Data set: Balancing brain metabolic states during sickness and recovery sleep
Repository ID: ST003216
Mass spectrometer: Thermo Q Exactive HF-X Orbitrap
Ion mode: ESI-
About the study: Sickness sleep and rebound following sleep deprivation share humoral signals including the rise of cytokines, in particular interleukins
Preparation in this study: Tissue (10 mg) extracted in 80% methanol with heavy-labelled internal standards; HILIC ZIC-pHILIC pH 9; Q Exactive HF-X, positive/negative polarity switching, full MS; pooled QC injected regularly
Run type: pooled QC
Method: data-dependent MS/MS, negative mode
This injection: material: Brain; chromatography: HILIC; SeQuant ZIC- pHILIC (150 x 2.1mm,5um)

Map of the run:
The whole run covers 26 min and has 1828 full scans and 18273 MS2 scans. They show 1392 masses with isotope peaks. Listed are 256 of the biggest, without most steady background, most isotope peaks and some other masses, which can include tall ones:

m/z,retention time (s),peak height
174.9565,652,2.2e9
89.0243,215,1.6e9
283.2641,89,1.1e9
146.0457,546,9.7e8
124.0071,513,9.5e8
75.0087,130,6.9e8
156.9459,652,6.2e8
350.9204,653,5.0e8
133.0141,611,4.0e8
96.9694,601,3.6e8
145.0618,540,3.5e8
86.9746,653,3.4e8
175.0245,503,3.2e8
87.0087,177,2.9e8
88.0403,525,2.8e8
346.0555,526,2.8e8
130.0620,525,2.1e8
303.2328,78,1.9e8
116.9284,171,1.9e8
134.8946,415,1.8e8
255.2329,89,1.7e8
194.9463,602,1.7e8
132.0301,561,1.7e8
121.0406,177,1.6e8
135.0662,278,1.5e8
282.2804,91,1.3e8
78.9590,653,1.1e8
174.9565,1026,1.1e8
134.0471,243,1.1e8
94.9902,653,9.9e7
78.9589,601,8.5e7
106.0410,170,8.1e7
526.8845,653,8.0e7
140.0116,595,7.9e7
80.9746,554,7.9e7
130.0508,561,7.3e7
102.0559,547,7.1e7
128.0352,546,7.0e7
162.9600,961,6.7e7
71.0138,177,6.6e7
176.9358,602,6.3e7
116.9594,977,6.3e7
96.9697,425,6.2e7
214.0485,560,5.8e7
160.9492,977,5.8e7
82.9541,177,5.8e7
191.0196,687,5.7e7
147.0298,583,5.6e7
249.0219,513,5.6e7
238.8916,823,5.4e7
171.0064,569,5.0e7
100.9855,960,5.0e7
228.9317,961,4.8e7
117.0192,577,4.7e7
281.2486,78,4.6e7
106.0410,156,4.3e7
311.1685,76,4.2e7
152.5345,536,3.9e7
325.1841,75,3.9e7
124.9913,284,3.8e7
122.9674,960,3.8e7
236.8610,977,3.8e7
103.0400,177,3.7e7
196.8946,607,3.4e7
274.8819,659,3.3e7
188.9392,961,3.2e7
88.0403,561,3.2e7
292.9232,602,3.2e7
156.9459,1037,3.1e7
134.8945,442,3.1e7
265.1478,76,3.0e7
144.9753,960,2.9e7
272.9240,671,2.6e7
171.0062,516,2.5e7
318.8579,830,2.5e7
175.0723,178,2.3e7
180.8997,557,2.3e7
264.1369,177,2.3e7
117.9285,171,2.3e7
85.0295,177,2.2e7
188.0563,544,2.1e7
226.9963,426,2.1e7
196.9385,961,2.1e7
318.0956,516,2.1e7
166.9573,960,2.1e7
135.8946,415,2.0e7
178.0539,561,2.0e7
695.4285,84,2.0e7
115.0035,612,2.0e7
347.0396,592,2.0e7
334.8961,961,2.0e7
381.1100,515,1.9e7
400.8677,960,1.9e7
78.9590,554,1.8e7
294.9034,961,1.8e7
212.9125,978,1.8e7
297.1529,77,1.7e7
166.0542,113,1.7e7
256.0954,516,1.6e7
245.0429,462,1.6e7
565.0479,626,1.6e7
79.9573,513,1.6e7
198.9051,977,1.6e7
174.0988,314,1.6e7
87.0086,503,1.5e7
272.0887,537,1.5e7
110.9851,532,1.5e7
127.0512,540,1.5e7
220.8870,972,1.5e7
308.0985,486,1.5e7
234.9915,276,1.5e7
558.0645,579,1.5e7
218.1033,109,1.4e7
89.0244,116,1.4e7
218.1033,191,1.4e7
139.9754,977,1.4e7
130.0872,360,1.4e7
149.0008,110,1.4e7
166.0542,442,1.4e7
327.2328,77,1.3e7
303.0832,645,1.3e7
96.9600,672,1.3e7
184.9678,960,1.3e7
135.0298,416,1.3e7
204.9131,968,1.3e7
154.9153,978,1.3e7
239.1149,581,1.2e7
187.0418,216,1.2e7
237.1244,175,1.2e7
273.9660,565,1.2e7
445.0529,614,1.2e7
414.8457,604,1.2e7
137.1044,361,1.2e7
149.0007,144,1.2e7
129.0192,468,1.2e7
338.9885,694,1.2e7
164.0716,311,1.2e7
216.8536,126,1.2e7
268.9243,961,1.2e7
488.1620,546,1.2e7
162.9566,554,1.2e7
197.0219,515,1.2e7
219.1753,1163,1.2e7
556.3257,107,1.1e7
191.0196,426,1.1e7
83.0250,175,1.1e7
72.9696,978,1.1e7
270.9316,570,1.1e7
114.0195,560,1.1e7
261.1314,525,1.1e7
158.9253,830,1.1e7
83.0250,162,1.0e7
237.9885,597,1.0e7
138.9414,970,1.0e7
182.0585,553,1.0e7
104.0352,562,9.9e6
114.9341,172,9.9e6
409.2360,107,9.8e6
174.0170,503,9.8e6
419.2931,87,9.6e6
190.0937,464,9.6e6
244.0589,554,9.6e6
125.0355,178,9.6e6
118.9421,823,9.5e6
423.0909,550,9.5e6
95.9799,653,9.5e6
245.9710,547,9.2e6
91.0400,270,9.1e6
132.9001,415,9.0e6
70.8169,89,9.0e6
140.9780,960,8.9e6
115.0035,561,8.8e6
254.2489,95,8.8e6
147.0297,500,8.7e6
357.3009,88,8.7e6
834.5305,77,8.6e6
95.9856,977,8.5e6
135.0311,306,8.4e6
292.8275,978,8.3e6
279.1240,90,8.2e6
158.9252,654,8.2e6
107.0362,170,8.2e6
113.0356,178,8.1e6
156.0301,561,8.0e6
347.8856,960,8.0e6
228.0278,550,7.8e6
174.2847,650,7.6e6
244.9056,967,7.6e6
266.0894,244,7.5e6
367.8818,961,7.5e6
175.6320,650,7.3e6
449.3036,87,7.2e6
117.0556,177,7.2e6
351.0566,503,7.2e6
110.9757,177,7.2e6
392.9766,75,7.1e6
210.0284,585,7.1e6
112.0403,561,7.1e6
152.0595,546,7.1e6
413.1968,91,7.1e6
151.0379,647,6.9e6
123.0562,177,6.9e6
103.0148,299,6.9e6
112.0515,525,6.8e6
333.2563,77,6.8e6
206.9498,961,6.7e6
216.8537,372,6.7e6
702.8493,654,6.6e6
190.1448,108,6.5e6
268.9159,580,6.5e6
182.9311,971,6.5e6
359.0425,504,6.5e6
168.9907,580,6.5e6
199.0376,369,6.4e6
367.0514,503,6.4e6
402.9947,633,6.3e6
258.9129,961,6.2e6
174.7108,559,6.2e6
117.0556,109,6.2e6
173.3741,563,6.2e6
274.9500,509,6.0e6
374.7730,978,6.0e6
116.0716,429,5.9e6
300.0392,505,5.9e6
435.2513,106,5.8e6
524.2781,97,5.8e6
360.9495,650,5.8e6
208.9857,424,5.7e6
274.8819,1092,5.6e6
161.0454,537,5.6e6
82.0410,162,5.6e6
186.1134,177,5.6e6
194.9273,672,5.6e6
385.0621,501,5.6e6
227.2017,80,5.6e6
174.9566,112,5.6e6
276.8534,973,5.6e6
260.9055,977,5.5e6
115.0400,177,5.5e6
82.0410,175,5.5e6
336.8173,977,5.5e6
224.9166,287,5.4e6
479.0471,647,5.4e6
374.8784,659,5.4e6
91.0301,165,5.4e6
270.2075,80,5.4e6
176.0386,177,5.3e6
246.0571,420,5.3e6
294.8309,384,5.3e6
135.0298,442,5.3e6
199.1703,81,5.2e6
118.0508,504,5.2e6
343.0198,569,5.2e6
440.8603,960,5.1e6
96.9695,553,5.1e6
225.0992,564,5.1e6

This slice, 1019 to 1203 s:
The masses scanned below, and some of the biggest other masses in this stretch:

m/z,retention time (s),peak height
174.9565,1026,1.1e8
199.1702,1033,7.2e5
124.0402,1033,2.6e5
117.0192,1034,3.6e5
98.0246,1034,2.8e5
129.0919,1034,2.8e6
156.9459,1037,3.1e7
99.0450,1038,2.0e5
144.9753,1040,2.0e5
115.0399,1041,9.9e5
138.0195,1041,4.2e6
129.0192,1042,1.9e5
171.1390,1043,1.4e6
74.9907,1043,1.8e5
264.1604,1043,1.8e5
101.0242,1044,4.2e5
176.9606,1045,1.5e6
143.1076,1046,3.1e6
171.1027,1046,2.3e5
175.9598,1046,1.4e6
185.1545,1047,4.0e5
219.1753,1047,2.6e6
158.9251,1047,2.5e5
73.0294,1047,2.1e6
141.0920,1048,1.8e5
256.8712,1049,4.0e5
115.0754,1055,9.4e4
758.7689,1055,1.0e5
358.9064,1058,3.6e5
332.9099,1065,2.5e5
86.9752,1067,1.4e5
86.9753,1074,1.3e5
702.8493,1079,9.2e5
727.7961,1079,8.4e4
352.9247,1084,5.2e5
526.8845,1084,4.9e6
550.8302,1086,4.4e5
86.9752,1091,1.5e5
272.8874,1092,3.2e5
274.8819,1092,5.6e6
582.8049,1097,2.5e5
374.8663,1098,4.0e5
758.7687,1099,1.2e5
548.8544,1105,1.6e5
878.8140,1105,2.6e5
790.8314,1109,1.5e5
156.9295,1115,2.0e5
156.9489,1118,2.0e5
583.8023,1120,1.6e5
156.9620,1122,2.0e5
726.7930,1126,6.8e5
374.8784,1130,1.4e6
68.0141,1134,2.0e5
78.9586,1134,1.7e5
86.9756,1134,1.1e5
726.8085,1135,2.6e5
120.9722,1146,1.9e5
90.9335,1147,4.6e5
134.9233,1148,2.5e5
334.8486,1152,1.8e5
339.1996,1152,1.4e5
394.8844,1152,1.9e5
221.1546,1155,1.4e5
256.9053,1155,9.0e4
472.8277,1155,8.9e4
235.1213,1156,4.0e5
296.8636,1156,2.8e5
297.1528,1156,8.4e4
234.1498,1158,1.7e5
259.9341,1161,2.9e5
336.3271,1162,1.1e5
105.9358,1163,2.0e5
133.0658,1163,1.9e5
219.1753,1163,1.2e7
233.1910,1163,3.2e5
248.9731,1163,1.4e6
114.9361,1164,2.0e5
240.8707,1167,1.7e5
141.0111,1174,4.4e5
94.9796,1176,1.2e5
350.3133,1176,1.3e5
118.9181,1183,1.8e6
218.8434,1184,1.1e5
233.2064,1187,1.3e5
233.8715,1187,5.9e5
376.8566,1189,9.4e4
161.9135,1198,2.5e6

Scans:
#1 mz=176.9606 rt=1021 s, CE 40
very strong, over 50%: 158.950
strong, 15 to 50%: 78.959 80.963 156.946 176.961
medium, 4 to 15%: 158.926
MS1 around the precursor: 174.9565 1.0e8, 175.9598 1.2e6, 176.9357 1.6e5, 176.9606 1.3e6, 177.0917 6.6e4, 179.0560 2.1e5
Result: Reads as inorganic or metal-containing ion. Estimated probability 0.80.

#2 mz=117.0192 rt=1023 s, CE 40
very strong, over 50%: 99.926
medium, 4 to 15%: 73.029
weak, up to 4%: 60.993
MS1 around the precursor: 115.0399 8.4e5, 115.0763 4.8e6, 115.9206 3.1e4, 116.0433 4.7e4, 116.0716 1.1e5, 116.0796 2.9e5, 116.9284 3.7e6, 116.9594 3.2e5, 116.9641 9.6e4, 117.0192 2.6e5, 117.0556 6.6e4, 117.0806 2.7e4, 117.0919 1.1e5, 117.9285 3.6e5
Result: Best ion formula, uncertain: C4H5O4-. The spectrum may be mixed.

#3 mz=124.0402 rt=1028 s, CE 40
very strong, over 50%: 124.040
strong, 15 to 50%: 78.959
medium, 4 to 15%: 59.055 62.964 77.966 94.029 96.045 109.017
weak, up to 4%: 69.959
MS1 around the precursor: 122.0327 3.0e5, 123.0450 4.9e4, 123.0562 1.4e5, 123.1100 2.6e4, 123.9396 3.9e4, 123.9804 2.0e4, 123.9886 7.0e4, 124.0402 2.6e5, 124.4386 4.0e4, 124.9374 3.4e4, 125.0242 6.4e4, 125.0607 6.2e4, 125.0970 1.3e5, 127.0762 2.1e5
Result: Neutral losses: CO to 96.045, CH2O to 94.029. No formula scored well. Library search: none.

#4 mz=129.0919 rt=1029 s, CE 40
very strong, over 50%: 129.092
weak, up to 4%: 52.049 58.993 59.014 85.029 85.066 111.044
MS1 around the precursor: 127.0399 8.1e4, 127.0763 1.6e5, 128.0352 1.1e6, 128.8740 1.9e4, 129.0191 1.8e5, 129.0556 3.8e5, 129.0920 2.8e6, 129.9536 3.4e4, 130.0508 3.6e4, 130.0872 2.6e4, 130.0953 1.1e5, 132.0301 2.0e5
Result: C7H13O2-; most likely C7H14O2 as [M-H]-. No structure assigned. Estimated probability 0.96.
Possible structures for C7H14O2 [M-H]- (probability): 3,4-dimethyl valeric acid, CC(C)C(C)CC(=O)O, p=4% | 2-Ethyl-2-methylbutanoic acid, CCC(C)(CC)C(=O)O, p=4% | 2,2-Dimethylpentanoic acid, CCCC(C)(C)C(=O)O, p=4% | none of these, p=88%
Assigned peaks: 129.092 C7H13O2- (precursor) | 85.066 C5H9O- loss of C2H4O | 85.029 C4H5O2- loss of C3H8 | 59.014 C2H3O2- loss of C5H10

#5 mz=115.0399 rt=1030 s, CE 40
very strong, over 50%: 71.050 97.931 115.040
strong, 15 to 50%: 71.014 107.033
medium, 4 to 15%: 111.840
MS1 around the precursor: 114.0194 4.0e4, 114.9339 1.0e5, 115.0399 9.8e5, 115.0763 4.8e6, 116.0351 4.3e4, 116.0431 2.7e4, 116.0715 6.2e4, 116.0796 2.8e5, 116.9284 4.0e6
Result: C5H7O3-; most likely C5H8O3 as [M-H]-. No structure assigned. Estimated probability 0.98.
Possible structures for C5H8O3 [M-H]- (probability): Levulinic acid, CC(=O)CCC(=O)O, p=37% | 5-oxopentanoate, O=CCCCC(=O)O, p=7% | 2-Oxopentanoic acid, CCCC(=O)C(=O)O, p=4% | none of these, p=52%
Assigned peaks: 115.040 C5H7O3- (precursor) | 71.050 C4H7O- loss of CO2 | 71.014 C3H3O2- loss of C2H4O

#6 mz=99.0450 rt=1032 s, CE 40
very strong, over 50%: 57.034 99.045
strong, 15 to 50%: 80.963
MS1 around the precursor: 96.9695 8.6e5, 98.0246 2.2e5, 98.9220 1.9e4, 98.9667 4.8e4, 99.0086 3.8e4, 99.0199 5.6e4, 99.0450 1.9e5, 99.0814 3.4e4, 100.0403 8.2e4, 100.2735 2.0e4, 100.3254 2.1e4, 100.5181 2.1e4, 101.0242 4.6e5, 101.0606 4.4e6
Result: C5H7O2-; most likely C5H8O2 as [M-H]-. No structure assigned. Estimated probability 0.97.
Assigned peaks: 99.045 C5H7O2- (precursor) | 57.034 C3H5O- loss of C2H2O

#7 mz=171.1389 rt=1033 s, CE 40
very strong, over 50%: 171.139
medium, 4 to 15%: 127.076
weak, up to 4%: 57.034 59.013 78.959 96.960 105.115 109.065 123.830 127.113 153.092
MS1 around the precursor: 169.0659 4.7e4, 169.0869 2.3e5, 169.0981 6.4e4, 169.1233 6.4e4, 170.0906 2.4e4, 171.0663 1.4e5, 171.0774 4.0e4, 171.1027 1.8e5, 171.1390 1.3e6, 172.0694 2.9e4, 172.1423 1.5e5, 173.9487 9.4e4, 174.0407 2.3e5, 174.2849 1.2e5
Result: C10H19O2-; most likely C10H20O2 as [M-H]-. No structure assigned. Estimated probability 0.96.
Assigned peaks: 171.139 C10H19O2- (precursor) | 127.113 C8H15O- loss of C2H4O | 127.076 C7H11O2- loss of C3H8 | 109.065 C7H9O- | 59.013 C2H3O2- loss of C8H16 | 57.034 C3H5O- loss of C7H14O

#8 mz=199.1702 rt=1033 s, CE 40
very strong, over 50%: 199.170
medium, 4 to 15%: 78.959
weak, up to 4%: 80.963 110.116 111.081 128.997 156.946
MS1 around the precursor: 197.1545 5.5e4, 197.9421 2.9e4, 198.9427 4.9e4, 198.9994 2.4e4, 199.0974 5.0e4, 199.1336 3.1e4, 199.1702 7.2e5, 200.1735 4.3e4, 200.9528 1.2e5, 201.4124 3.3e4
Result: Composition C12H23O2-; not identified further.

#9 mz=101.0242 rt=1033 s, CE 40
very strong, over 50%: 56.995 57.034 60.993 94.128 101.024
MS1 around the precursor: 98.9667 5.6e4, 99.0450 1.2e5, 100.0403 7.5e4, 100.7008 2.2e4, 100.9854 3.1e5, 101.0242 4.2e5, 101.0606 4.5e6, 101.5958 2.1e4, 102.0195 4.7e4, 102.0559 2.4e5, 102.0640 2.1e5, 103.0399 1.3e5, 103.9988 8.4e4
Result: Composition C4H5O3-; not identified further. Estimated probability 1.00.
Assigned peaks: 101.024 C4H5O3- (precursor) | 60.993 CHO3- loss of C3H4 | 57.034 C3H5O- loss of CO2

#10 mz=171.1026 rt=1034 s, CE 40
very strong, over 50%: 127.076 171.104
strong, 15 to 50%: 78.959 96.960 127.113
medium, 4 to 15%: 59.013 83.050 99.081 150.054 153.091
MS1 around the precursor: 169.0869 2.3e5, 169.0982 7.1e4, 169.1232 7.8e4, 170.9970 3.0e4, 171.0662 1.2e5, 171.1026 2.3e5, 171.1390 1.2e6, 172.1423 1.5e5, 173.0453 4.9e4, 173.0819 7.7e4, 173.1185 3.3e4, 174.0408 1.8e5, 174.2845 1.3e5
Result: Composition C9H15O3-; not identified further. Estimated probability 0.99.
Assigned peaks: 171.104 C9H15O3- (precursor) | 153.091 C9H13O2- loss of H2O | 127.113 C8H15O- loss of CO2 | 127.076 C7H11O2- loss of C2H4O | 99.081 C6H11O- loss of C3H4O2 | 83.050 C5H7O- loss of C4H8O2 | 59.013 C2H3O2- loss of C7H12O

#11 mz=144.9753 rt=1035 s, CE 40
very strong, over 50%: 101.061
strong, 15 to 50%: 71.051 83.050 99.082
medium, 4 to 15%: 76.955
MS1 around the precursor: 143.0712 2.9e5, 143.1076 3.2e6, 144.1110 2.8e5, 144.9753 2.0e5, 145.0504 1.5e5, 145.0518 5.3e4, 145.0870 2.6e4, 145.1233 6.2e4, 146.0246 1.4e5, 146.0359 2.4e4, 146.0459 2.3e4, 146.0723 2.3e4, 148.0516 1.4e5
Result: No formula scored well. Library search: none. The spectrum may be mixed.

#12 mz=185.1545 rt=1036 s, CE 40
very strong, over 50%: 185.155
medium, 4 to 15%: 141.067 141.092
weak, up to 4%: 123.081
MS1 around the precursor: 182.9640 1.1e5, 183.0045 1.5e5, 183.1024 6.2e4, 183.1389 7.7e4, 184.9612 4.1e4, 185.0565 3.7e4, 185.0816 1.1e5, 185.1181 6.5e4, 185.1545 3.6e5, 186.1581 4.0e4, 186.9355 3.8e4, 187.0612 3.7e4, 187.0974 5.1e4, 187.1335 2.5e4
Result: C11H21O2-; most likely C11H22O2 as [M-H]-. No structure assigned. Estimated probability 0.97.
Assigned peaks: 185.155 C11H21O2- (precursor) | 141.092 C8H13O2- loss of C3H8 | 123.081 C8H11O-

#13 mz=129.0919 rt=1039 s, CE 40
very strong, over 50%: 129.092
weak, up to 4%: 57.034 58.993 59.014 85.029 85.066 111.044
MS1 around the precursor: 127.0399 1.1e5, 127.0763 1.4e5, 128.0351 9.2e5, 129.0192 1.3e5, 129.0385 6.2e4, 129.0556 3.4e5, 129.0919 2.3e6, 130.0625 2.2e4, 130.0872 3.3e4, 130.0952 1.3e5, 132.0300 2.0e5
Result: C7H13O2-; most likely C7H14O2 as [M-H]-. No structure assigned. Estimated probability 0.96. Class: Fatty Acyls.
Assigned peaks: 129.092 C7H13O2- (precursor) | 85.066 C5H9O- loss of C2H4O | 85.029 C4H5O2- loss of C3H8 | 59.014 C2H3O2- loss of C5H10 | 57.034 C3H5O- loss of C4H8O

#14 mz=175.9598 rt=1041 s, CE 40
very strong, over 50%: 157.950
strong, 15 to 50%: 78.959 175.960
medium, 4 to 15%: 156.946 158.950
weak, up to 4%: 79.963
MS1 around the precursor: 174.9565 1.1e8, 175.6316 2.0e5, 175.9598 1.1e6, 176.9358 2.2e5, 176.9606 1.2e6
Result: Reads as inorganic or metal-containing ion. Estimated probability 0.80.

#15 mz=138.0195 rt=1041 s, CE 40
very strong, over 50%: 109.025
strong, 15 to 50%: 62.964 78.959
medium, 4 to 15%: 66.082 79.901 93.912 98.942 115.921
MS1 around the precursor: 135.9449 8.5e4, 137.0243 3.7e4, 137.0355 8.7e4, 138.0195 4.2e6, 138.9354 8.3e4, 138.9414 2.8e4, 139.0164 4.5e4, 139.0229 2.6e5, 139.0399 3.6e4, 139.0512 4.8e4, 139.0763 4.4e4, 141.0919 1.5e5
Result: C6H4NO3-; most likely C6H5NO3 as [M-H]-. No structure assigned. Much of the strong signal is not assigned to this ion.

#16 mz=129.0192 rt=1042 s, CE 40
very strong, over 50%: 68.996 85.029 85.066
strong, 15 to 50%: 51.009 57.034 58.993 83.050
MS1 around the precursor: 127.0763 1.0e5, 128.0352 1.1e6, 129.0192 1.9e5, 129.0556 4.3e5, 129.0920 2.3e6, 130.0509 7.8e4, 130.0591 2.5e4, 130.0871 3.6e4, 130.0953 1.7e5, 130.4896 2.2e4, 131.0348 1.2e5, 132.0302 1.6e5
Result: Composition C5H5O4-; not identified further. The spectrum may be mixed.

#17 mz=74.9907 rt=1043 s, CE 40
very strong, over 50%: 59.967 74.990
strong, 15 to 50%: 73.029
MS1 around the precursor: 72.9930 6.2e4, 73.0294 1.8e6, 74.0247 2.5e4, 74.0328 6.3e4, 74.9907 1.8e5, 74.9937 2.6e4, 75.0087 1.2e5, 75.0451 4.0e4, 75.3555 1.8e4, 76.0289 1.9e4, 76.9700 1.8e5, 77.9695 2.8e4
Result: C2H3OS-; most likely C2H4OS as [M-H]-. No structure assigned. Estimated probability 0.88. The spectrum may be mixed.
Possible structures for C2H4OS [M-H]- (probability): Thioacetic acid, CC(=O)S, p=55% | none of these, p=45%

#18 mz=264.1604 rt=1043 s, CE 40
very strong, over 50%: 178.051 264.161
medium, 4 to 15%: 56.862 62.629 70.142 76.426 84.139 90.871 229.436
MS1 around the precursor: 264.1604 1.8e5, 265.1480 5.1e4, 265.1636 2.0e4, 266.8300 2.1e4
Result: C15H22NO3-; most likely C15H23NO3 as [M-H]-. No structure assigned. A better scan would help confirm this. Estimated probability 0.74.
Assigned peaks: 264.161 C15H22NO3- (precursor) | 178.051 C9H8NO3- loss of C6H14

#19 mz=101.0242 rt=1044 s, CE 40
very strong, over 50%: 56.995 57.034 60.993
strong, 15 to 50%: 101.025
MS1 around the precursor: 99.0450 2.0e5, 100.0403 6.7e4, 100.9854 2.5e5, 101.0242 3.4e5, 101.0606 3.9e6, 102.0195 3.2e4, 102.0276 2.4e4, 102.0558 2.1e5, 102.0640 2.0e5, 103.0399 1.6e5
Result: Composition C4H5O3-; not identified further. Estimated probability 0.99. The spectrum may be mixed.
Assigned peaks: 101.025 C4H5O3- (precursor) | 60.993 CHO3- loss of C3H4 | 57.034 C3H5O- loss of CO2

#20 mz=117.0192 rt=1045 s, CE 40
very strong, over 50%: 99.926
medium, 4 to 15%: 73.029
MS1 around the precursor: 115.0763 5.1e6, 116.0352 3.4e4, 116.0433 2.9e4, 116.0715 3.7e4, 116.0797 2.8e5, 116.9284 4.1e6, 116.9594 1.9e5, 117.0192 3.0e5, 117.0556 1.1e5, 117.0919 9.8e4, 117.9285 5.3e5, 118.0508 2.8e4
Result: Composition C4H5O4-; not identified further. The spectrum may be mixed.

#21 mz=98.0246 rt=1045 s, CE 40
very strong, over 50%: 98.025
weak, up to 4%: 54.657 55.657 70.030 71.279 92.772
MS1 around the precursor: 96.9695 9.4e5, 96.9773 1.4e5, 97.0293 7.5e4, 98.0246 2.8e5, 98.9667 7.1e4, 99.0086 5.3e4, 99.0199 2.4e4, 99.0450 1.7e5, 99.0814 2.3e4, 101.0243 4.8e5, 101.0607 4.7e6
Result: Composition C4H4NO2-; not identified further. A better scan would help confirm this.

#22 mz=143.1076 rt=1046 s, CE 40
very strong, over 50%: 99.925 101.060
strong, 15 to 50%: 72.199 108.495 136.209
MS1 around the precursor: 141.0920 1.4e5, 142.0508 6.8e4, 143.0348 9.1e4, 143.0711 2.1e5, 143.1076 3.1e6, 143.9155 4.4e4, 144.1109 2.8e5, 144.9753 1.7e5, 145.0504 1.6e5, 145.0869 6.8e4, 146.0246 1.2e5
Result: Composition C8H15O2-; not identified further. Much of the strong signal is not assigned to this ion.

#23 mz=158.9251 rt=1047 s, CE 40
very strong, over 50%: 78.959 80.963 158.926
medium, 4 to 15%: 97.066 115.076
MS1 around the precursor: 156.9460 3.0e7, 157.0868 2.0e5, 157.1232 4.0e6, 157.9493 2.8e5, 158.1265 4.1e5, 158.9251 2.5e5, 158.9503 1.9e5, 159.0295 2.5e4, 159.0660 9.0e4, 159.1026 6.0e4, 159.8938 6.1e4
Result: Reads as inorganic or metal-containing ion. Estimated probability 0.80. The spectrum may be mixed.

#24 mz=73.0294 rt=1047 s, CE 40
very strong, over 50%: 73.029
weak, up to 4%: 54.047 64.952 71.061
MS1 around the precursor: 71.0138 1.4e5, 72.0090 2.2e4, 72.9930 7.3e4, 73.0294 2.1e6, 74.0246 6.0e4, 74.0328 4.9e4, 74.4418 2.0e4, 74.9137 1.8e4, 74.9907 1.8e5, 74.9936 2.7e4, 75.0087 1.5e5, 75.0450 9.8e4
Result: Composition C3H5O2-; not identified further.

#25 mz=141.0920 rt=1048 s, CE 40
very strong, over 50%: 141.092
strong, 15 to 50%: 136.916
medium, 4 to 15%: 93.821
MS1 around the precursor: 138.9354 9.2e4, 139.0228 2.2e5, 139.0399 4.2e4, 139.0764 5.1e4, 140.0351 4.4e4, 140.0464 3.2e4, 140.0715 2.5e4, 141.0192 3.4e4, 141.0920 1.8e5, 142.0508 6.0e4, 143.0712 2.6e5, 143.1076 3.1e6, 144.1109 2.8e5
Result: Composition C8H13O2-; not identified further. Possibly formed in the source.

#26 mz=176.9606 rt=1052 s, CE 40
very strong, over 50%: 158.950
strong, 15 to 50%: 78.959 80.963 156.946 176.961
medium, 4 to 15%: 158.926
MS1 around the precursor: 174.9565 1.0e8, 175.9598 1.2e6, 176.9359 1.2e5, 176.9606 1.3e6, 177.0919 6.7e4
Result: Reads as inorganic or metal-containing ion. Estimated probability 0.80.

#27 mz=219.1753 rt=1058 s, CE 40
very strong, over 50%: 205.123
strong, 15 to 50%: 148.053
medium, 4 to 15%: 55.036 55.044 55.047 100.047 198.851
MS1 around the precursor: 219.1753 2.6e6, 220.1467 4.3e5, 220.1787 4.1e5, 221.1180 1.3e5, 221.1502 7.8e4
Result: Best ion formula, uncertain: C15H23O-. Much of the strong signal is not assigned to this ion.

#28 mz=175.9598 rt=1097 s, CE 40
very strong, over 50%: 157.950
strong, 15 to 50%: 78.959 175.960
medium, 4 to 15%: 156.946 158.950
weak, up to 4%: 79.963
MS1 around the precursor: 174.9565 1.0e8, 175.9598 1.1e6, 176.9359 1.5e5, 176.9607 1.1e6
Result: Reads as inorganic or metal-containing ion. Estimated probability 0.80.

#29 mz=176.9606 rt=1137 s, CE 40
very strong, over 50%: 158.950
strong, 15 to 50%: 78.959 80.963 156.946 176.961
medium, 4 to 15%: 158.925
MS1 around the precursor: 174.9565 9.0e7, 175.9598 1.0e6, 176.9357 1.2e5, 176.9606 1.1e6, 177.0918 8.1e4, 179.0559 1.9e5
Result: Reads as inorganic or metal-containing ion. Estimated probability 0.80.

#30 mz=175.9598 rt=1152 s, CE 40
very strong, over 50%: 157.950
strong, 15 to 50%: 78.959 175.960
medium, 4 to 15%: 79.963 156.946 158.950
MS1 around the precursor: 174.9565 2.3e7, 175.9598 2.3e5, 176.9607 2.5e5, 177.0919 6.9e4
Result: Best ion formula, uncertain: CH5O6P2-. The selected precursor is its M+1 isotope peak.

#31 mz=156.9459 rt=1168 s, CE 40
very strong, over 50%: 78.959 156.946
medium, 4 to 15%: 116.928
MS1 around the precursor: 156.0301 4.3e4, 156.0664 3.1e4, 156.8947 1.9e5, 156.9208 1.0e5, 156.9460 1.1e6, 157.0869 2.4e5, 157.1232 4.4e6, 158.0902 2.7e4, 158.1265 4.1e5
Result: Reads as inorganic or metal-containing ion. Estimated probability 0.80. The spectrum may be mixed.

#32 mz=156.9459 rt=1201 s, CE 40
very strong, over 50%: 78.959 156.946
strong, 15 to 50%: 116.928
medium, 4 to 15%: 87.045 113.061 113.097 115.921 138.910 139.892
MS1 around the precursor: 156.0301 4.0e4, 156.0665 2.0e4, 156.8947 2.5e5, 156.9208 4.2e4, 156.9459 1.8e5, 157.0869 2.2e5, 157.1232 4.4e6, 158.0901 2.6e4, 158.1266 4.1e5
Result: Reads as inorganic or metal-containing ion. Estimated probability 0.80. The spectrum may be mixed.

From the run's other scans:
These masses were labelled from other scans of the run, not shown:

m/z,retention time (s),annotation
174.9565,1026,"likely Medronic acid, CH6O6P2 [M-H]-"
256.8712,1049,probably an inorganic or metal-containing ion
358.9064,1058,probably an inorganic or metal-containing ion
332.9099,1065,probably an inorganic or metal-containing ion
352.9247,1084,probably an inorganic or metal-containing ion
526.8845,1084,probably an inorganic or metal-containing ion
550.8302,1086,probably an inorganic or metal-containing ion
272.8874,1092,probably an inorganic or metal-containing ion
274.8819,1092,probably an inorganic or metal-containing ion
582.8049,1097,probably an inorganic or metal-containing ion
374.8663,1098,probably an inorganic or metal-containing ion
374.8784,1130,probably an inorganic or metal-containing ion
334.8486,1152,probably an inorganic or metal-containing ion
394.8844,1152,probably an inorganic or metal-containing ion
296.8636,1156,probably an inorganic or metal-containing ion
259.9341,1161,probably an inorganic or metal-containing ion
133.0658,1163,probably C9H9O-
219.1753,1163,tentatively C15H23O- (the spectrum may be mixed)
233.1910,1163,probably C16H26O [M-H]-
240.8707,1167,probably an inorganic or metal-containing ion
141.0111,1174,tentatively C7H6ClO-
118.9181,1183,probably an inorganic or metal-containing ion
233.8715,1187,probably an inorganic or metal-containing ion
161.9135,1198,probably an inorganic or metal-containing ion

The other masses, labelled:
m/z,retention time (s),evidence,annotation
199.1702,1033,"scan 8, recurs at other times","probably C12H23O2- (perhaps background, or a peak's tail)"
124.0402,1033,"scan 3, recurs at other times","unassigned (perhaps background, or a peak's tail)"
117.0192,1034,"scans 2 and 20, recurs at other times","tentatively C4H5O4- (the spectrum may be mixed) (perhaps background, or a peak's tail)"
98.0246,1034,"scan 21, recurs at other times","probably C4H4NO2- (perhaps background, or a peak's tail)"
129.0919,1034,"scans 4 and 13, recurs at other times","probably C7H14O2 [M-H]- (perhaps background, or a peak's tail)"
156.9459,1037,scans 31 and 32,probably an inorganic or metal-containing ion
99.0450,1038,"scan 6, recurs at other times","probably C5H8O2 [M-H]- (perhaps background, or a peak's tail)"
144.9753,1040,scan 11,unassigned
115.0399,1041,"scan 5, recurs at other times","probably C5H8O3 [M-H]- (perhaps background, or a peak's tail)"
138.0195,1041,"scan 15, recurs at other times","probably C6H5NO3 [M-H]- (the spectrum may be mixed) (perhaps background, or a peak's tail)"
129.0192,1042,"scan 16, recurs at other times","probably C5H5O4- (the spectrum may be mixed) (perhaps background, or a peak's tail)"
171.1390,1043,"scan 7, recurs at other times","probably C10H20O2 [M-H]- (perhaps background, or a peak's tail)"
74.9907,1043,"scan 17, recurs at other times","probably C2H4OS [M-H]- (the spectrum may be mixed) (perhaps background, or a peak's tail)"
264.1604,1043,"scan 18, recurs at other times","probably C15H23NO3 [M-H]- (perhaps background, or a peak's tail)"
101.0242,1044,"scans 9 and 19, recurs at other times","C4H5O3- (perhaps background, or a peak's tail)"
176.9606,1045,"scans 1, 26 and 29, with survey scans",probably an isotope peak of 174.9565
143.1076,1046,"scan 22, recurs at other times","probably C8H15O2- (the spectrum may be mixed) (perhaps background, or a peak's tail)"
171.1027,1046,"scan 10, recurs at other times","C9H15O3- (perhaps background, or a peak's tail)"
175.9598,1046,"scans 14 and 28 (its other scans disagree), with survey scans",probably an isotope peak of 174.9565
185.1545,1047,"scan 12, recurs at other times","probably C11H22O2 [M-H]- (perhaps background, or a peak's tail)"
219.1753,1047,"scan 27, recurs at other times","tentatively C15H23O- (the spectrum may be mixed) (perhaps background, or a peak's tail)"
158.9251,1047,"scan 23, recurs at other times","probably an inorganic or metal-containing ion (perhaps background, or a peak's tail)"
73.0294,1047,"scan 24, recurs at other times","probably C3H5O2- (perhaps background, or a peak's tail)"
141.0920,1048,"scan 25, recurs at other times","probably C8H13O2- (perhaps background, or a peak's tail)"
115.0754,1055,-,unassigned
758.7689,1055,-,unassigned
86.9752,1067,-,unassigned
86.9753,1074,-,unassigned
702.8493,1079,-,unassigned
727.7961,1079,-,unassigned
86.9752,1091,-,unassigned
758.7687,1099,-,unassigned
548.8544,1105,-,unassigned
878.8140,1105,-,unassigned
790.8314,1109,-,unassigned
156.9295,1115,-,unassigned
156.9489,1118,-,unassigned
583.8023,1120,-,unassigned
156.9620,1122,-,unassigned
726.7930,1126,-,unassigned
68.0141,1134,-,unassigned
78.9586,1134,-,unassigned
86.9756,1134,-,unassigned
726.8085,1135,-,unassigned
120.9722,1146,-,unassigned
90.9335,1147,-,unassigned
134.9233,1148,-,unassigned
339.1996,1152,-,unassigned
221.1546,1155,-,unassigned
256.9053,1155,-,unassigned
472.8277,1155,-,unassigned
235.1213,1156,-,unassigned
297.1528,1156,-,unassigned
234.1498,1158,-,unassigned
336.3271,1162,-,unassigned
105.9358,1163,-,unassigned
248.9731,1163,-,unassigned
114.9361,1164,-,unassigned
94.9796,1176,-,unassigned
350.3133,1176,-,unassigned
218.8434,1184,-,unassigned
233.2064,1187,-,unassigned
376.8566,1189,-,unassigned